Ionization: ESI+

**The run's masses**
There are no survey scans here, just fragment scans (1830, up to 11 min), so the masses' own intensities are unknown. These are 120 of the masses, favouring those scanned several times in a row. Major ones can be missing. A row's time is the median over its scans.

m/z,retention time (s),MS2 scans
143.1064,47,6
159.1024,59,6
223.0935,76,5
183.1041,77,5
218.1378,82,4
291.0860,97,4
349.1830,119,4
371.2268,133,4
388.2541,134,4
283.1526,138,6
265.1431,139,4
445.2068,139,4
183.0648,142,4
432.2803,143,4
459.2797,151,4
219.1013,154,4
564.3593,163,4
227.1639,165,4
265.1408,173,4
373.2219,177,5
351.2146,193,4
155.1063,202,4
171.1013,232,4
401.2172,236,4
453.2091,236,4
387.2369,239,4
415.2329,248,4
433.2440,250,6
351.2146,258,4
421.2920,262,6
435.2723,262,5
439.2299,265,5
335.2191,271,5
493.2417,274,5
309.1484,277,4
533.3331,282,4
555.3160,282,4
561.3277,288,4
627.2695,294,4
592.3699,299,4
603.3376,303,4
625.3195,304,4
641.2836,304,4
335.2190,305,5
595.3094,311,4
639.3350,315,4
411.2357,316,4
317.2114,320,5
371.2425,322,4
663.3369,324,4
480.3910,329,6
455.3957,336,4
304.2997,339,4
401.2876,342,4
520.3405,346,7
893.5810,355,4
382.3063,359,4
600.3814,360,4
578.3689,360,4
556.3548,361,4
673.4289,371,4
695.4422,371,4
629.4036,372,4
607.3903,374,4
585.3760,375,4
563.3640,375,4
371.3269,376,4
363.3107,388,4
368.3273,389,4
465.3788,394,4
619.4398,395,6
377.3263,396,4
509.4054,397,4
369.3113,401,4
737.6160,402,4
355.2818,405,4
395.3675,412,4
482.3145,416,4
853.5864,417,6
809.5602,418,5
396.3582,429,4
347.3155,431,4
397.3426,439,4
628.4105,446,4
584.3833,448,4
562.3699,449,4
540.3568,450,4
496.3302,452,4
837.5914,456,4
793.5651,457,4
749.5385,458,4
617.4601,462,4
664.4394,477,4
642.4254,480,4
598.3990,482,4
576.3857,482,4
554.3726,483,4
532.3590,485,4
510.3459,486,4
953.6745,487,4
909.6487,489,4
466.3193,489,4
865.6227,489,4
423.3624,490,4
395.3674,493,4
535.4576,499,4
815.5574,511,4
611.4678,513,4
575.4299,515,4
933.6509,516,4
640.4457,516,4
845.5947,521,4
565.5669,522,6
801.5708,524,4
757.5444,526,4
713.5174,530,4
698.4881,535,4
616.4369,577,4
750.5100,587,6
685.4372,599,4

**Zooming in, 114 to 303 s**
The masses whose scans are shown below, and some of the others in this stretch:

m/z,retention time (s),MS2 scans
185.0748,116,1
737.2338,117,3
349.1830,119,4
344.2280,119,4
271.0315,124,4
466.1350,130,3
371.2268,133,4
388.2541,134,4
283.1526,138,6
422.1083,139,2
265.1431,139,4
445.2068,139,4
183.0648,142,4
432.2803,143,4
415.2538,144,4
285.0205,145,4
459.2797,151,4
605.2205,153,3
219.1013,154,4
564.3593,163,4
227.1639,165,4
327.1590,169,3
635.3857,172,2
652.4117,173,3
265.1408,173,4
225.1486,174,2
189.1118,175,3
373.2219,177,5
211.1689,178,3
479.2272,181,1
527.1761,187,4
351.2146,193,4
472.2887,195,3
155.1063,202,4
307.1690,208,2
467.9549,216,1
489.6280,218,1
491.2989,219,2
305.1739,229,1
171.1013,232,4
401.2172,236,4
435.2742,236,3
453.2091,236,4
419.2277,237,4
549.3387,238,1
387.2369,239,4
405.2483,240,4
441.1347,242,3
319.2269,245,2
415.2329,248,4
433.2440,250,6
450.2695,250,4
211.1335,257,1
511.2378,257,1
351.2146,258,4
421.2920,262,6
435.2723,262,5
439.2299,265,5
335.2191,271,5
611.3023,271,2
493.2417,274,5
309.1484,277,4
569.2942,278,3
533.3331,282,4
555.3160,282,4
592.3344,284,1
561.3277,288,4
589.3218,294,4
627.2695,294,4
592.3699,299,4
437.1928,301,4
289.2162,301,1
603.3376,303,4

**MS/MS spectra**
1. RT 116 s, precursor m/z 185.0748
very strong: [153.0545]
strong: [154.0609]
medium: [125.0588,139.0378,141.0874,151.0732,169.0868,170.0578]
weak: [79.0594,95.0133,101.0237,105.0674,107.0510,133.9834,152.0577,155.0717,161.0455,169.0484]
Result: Unassigned.

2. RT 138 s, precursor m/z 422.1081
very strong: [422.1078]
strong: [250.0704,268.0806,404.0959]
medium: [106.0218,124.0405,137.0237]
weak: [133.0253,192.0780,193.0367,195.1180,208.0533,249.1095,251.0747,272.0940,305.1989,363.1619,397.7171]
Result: C19H20NO10+; most likely C19H19NO10 as [M+H]+. No structure assigned. This scan alone may not settle the call.
Annotated peaks:
  422.1078 = C19H20NO10+ (precursor)
  404.0959 = C19H18NO9+ (loss of H2O)
  268.0806 = C12H14NO6+
  250.0704 = C12H12NO5+
  193.0367 = C9H7NO4+•
  192.0780 = C11H12O3+•
  137.0237 = C7H5O3+

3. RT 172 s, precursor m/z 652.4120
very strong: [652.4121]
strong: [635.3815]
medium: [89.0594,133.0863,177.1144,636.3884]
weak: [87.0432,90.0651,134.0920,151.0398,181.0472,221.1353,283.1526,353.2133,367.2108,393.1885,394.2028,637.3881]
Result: Composition C28H62NO15+; not identified further. Likely class: Organooxygen compounds.
Annotated peaks:
  652.4121 = C28H62NO15+ (precursor)
  635.3815 = C28H59O15+ (loss of NH3)
  283.1526 = C15H23O5+
  177.1144 = C11H15NO+•
  133.0863 = C6H13O3+
  89.0594 = C4H9O2+
  87.0432 = C4H7O2+

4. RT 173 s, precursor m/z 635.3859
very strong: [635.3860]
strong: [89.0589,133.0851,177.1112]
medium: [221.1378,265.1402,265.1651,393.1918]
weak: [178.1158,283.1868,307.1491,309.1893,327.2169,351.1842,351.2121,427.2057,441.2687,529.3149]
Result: Likely HO-PEG14-OH, OCCOCCOCCOCCOCCOCCOCCOCCOCCOCCOCCOCCOCCOCCO (C28H58O15, [M+H]+). Likely class: Organooxygen compounds.
Chance of each structure for C28H58O15 [M+H]+:
  HO-PEG14-OH, OCCOCCOCCOCCOCCOCCOCCOCCOCCOCCOCCOCCOCCOCCO 0.83
  none of these 0.17
Annotated peaks:
  635.3860 = C28H59O15+ (precursor)
  441.2687 = C20H41O10+
  327.2169 = C18H31O5+
  309.1893 = C14H29O7+
  265.1651 = C12H25O6+
  221.1378 = C10H21O5+
  177.1112 = C8H17O4+
  133.0851 = C6H13O3+
  89.0589 = C4H9O2+

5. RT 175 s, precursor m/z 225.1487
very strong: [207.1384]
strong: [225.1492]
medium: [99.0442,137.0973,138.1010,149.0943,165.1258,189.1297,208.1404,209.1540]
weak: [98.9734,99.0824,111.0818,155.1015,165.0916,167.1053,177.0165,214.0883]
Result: Composition C13H21O3+; not identified further.
Chance of each structure for C13H20O3 [M+H]+:
  Annuionone A, CC(=O)CCC1C2(C)COC1(C)CC(=O)C2 0.13
  3-(2-propylhex-1-enyl)oxolane-2,5-dione, CCCCC(=CC1CC(=O)OC1=O)CCC 0.03
  none of these 0.84
Annotated peaks:
  225.1492 = C13H21O3+ (precursor)
  207.1384 = C13H19O2+ (loss of H2O)
  165.0916 = C10H13O2+ (loss of C3H8O)
  99.0442 = C5H7O2+

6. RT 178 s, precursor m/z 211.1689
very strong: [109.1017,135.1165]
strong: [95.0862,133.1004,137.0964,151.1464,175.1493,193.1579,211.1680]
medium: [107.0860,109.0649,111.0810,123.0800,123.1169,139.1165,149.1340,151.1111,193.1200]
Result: Composition C13H23O2+; not identified further. Possibly formed in the source.
Annotated peaks:
  211.1680 = C13H23O2+ (precursor)
  193.1579 = C13H21O+ (loss of H2O)
  151.1111 = C10H15O+ (loss of C3H8O)
  137.0964 = C9H13O+ (loss of C4H10O)
  135.1165 = C10H15+ (loss of C3H8O2)
  133.1004 = C10H13+
  123.1169 = C9H15+ (loss of C4H8O2)
  123.0800 = C8H11O+ (loss of C5H12O)
  111.0810 = C7H11O+
  109.1017 = C8H13+
  109.0649 = C7H9O+
  107.0860 = C8H11+
  95.0862 = C7H11+

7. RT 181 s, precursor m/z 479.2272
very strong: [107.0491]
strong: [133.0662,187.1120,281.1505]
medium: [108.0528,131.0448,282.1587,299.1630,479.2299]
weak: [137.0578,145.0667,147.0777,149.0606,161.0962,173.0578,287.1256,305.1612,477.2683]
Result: C25H35O9+; most likely C25H34O9 as [M+H]+. No structure assigned. This scan alone may not settle the call.
Chance of each structure for C25H34O9 [M+H]+:
  OCC1OC(OC(CCc2ccc(O)cc2)CC(O)CCc2ccc(O)cc2)C(O)C(O)C1O 0.25
  OCC1OC(OC(CCCCc2ccc(O)c(O)c2)CCc2ccc(O)cc2)C(O)C(O)C1O 0.09
  OCC1OC(OC(CCc2ccc(O)cc2)C(O)CCCc2ccc(O)cc2)C(O)C(O)C1O 0.03
  none of these 0.63
Annotated peaks:
  479.2299 = C25H35O9+ (precursor)
  299.1630 = C19H23O3+
  187.1120 = C13H15O+
  161.0962 = C11H13O+
  107.0491 = C7H7O+

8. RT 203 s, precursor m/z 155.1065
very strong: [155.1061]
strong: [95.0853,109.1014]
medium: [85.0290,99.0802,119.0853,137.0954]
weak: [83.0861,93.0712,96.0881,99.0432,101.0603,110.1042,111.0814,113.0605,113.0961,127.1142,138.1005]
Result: Composition C9H15O2+; not identified further.
Annotated peaks:
  155.1061 = C9H15O2+ (precursor)
  137.0954 = C9H13O+ (loss of H2O)
  119.0853 = C9H11+ (loss of 2 H2O)
  113.0961 = C7H13O+ (loss of C2H2O)
  109.1014 = C8H13+ (loss of CH2O2)
  101.0603 = C5H9O2+ (loss of C4H6)
  99.0802 = C6H11O+ (loss of C3H4O)
  99.0432 = C5H7O2+ (loss of C4H8)
  95.0853 = C7H11+ (loss of C2H4O2)
  85.0290 = C4H5O2+ (loss of C5H10)

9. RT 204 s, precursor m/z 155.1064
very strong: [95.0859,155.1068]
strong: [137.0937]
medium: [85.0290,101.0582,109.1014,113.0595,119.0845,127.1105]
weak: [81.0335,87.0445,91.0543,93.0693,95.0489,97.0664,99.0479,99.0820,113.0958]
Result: C9H15O2+; most likely C9H14O2 as [M+H]+. No structure assigned.
Chance of each structure for C9H14O2 [M+H]+:
  5-pent-1-enyloxolan-2-one, CCCC=CC1CCC(=O)O1 0.14
  5-(3-methylbut-1-enyl)oxolan-2-one, CC(C)C=CC1CCC(=O)O1 0.04
  none of these 0.82
Annotated peaks:
  155.1068 = C9H15O2+ (precursor)
  119.0845 = C9H11+ (loss of 2 H2O)
  113.0958 = C7H13O+ (loss of C2H2O)
  113.0595 = C6H9O2+ (loss of C3H6)
  109.1014 = C8H13+ (loss of CH2O2)
  95.0859 = C7H11+ (loss of C2H4O2)
  95.0489 = C6H7O+ (loss of C3H8O)
  93.0693 = C7H9+ (loss of C2H6O2)
  91.0543 = C7H7+
  85.0290 = C4H5O2+ (loss of C5H10)

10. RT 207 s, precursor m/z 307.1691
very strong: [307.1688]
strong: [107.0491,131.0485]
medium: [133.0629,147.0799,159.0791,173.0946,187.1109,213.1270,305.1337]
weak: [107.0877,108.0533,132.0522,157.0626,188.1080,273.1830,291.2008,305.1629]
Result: Composition C21H23O2+; not identified further. Possibly formed in the source.
Annotated peaks:
  307.1688 = C21H23O2+ (precursor)
  213.1270 = C15H17O+ (loss of C6H6O)
  187.1109 = C13H15O+
  147.0799 = C10H11O+
  131.0485 = C9H7O+
  107.0491 = C7H7O+

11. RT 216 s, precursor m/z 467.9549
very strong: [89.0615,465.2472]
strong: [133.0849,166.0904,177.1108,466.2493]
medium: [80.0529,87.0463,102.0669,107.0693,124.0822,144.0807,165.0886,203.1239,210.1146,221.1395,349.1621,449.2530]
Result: Low-mass fragments fit 144.0807 C10H10N+, 107.0693 C4H11O3+.

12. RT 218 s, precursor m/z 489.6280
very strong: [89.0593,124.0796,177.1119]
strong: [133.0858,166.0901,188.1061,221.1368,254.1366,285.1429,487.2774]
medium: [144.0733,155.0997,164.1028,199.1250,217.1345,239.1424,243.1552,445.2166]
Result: Low-mass fragments fit 133.0858 C6H13O3+, 89.0593 C4H9O2+. Often a marker: 133.0858 (polyethylene glycol unit), 89.0593 (polyethylene glycol unit); isomers are possible.

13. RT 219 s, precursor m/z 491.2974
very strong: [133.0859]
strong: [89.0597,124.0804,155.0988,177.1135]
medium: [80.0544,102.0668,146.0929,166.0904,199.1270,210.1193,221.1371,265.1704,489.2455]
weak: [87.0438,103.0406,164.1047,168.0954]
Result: Best ion formula, uncertain: C28H43O7+. This scan alone may not settle the call.

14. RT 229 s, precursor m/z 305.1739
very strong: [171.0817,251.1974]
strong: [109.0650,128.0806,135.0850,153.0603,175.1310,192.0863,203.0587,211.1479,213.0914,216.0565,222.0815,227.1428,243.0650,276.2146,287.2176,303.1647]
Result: Low-mass fragments fit 109.0650 C7H9O+.

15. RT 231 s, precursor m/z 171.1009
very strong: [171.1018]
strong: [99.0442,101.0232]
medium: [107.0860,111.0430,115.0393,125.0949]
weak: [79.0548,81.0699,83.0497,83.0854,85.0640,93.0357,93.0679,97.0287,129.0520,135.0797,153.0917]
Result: C9H15O3+; most likely C9H14O3 as [M+H]+. No structure assigned.
Annotated peaks:
  171.1018 = C9H15O3+ (precursor)
  135.0797 = C9H11O+ (loss of 2 H2O)
  115.0393 = C5H7O3+ (loss of C4H8)
  111.0430 = C6H7O2+ (loss of C3H8O)
  107.0860 = C8H11+ (loss of CH2O2 + H2O)
  101.0232 = C4H5O3+ (loss of C5H10)
  99.0442 = C5H7O2+ (loss of C4H8O)
  97.0287 = C5H5O2+ (loss of C4H10O)
  85.0640 = C5H9O+ (loss of C4H6O2)
  83.0854 = C6H11+ (loss of C3H4O3)
  83.0497 = C5H7O+ (loss of C4H8O2)
  81.0699 = C6H9+ (loss of C3H6O3)
  79.0548 = C6H7+ (loss of C3H8O3)

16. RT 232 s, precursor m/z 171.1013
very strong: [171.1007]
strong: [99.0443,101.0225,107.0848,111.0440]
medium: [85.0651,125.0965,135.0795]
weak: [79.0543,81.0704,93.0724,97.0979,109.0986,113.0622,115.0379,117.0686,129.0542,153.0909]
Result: Composition C9H15O3+; not identified further.
Annotated peaks:
  171.1007 = C9H15O3+ (precursor)
  153.0909 = C9H13O2+ (loss of H2O)
  135.0795 = C9H11O+ (loss of 2 H2O)
  129.0542 = C6H9O3+ (loss of C3H6)
  125.0965 = C8H13O+ (loss of CH2O2)
  115.0379 = C5H7O3+ (loss of C4H8)
  111.0440 = C6H7O2+ (loss of C3H8O)
  107.0848 = C8H11+ (loss of CH2O2 + H2O)
  101.0225 = C4H5O3+ (loss of C5H10)
  99.0443 = C5H7O2+ (loss of C4H8O)
  85.0651 = C5H9O+ (loss of C4H6O2)
  81.0704 = C6H9+ (loss of C3H6O3)
  79.0543 = C6H7+ (loss of C3H8O3)

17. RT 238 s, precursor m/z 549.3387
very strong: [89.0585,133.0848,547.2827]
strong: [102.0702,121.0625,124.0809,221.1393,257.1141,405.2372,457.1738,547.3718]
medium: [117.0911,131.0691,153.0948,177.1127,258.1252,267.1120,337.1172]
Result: Low-mass fragments fit 117.0911 C6H13O2+.

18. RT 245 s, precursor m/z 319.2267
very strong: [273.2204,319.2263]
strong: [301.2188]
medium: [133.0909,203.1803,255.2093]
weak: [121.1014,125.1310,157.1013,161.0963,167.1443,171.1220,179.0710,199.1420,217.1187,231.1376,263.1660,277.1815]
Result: C20H31O3+; most likely C20H30O3 as [M+H]+. No structure assigned.

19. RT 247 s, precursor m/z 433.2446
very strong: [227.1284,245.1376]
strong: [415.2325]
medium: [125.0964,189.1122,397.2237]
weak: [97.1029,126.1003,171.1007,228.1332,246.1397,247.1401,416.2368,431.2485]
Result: Best ion formula, uncertain: C21H37O9+.
Annotated peaks:
  415.2325 = C21H35O8+ (loss of H2O)
  245.1376 = C12H21O5+
  227.1284 = C12H19O4+
  189.1122 = C9H17O4+
  171.1007 = C9H15O3+
  125.0964 = C8H13O+

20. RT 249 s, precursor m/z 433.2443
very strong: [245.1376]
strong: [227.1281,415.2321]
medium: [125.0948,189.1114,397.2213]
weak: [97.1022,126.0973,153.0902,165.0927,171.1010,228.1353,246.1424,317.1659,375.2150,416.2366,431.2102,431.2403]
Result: Best ion formula, uncertain: C21H37O9+.
Annotated peaks:
  415.2321 = C21H35O8+ (loss of H2O)
  397.2213 = C21H33O7+ (loss of 2 H2O)
  245.1376 = C12H21O5+
  227.1281 = C12H19O4+
  189.1114 = C9H17O4+
  171.1010 = C9H15O3+
  153.0902 = C9H13O2+

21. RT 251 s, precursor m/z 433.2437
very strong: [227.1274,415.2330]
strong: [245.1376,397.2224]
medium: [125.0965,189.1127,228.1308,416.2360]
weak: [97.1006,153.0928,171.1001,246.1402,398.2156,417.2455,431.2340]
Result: Best ion formula, uncertain: C21H37O9+.
Annotated peaks:
  415.2330 = C21H35O8+ (loss of H2O)
  397.2224 = C21H33O7+ (loss of 2 H2O)
  245.1376 = C12H21O5+
  227.1274 = C12H19O4+
  189.1127 = C9H17O4+
  125.0965 = C8H13O+
  97.1006 = C7H13+

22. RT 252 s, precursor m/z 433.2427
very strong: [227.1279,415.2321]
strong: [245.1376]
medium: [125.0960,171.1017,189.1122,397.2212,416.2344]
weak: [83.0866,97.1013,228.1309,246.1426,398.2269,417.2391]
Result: Best ion formula, uncertain: C21H37O9+.
Annotated peaks:
  415.2321 = C21H35O8+ (loss of H2O)
  397.2212 = C21H33O7+ (loss of 2 H2O)
  245.1376 = C12H21O5+
  227.1279 = C12H19O4+
  189.1122 = C9H17O4+
  171.1017 = C9H15O3+
  125.0960 = C8H13O+
  97.1013 = C7H13+

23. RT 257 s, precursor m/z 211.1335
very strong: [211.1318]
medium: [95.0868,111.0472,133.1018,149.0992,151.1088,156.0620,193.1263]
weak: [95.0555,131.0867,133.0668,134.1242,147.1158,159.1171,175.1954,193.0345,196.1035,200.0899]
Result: Composition C12H19O3+; not identified further. This scan alone may not settle the call.

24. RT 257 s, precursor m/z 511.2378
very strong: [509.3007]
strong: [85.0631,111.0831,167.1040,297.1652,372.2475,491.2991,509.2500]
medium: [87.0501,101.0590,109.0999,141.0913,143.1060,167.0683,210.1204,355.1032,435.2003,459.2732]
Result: Low-mass fragments fit 141.0913 C8H13O2+.

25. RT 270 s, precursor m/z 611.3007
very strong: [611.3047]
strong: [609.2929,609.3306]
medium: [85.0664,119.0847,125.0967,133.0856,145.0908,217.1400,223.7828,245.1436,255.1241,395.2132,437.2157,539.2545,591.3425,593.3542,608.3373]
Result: Low-mass fragments fit 133.0856 C6H13O3+, 119.0847 C9H11+. Often a marker: 133.0856 (polyethylene glycol unit); isomers are possible.

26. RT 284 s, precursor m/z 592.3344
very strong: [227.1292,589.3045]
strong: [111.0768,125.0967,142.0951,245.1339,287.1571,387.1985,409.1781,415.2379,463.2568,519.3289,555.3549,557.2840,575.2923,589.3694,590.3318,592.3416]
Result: Best ion formula, uncertain: C28H50NO12+. This scan alone may not settle the call.

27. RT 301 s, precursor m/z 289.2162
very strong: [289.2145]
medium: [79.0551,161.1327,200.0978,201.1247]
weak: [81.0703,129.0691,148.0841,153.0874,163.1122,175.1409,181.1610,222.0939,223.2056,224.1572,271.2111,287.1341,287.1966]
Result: Composition C19H29O2+; not identified further.

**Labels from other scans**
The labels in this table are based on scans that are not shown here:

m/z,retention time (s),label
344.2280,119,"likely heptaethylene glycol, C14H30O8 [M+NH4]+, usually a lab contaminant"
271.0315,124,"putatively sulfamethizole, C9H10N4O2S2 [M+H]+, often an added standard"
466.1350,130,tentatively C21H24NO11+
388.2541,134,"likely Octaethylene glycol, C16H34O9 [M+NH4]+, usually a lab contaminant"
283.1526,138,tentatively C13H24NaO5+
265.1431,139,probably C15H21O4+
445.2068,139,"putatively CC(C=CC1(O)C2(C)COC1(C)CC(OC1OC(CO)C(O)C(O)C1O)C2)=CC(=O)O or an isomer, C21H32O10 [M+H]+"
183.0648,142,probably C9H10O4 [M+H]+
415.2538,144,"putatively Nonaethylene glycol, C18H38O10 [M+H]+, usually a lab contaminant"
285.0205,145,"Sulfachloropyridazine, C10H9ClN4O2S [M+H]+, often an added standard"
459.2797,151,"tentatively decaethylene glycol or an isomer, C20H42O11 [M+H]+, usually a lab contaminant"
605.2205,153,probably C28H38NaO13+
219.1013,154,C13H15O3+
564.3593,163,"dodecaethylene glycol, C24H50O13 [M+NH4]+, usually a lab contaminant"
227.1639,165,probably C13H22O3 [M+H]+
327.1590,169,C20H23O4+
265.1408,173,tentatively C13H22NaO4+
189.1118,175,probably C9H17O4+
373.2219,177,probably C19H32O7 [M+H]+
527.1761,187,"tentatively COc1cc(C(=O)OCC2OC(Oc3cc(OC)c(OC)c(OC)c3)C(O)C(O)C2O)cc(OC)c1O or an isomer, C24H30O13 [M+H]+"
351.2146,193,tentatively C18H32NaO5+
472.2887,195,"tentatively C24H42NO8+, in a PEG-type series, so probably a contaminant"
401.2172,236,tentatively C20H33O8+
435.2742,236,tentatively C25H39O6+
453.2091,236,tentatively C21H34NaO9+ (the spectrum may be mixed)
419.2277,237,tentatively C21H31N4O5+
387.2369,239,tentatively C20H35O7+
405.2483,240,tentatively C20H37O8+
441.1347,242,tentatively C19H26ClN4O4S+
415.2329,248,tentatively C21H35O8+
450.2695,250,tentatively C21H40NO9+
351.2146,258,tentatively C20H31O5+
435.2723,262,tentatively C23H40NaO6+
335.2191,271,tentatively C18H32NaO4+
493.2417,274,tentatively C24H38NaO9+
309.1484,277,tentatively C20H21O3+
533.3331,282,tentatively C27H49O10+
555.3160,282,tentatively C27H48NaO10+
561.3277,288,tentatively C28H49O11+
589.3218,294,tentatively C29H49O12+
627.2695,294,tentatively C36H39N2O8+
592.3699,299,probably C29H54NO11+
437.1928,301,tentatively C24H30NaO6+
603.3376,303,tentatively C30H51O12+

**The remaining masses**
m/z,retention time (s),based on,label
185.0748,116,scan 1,unknown
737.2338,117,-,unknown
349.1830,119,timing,"probably [M+Na]+ of the molecule that gives 344.2280 (likely heptaethylene glycol), usually a lab contaminant"
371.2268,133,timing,"probably [M+H]+ of the molecule that gives 388.2541 (likely Octaethylene glycol), usually a lab contaminant"
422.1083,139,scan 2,probably C19H19NO10 [M+H]+
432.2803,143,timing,"probably [M+NH4]+ of the molecule that gives 415.2538 (putatively Nonaethylene glycol), usually a lab contaminant"
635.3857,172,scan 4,"likely HO-PEG14-OH, C28H58O15 [M+H]+, usually a lab contaminant"
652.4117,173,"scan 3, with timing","probably [M+NH4]+ of the molecule that gives 635.3857 (likely HO-PEG14-OH), usually a lab contaminant"
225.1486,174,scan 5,C13H21O3+
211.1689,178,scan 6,C13H23O2+
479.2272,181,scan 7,probably C25H34O9 [M+H]+
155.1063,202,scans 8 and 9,probably C9H14O2 [M+H]+
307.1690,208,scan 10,probably C21H23O2+
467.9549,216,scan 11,unknown
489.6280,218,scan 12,unknown
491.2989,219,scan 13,tentatively C28H43O7+
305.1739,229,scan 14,unknown
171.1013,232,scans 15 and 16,probably C9H14O3 [M+H]+
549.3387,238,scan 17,unknown
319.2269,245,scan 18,probably C20H30O3 [M+H]+
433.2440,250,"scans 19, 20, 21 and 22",tentatively C21H37O9+
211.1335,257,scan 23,probably C12H19O3+
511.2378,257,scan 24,unknown
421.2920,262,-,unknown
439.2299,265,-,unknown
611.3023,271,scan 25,unknown
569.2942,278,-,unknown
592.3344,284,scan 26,tentatively C28H50NO12+
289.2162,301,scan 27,probably C19H29O2+

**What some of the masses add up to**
- At 119 s, 2 masses probably come from one molecule, likely heptaethylene glycol (C14H30O8), usually a lab contaminant: 344.2280 [M+NH4]+ and 349.1830 [M+Na]+.
- At 134 s, 2 masses probably come from one molecule, likely Octaethylene glycol (C16H34O9), usually a lab contaminant: 388.2541 [M+NH4]+ and 371.2268 [M+H]+.
- At 144 s, 2 masses probably come from one molecule, putatively Nonaethylene glycol (C18H38O10), usually a lab contaminant: 415.2538 [M+H]+ and 432.2803 [M+NH4]+.
- At 172 s, 2 masses probably come from one molecule, likely HO-PEG14-OH (C28H58O15), usually a lab contaminant: 635.3857 [M+H]+ and 652.4117 [M+NH4]+.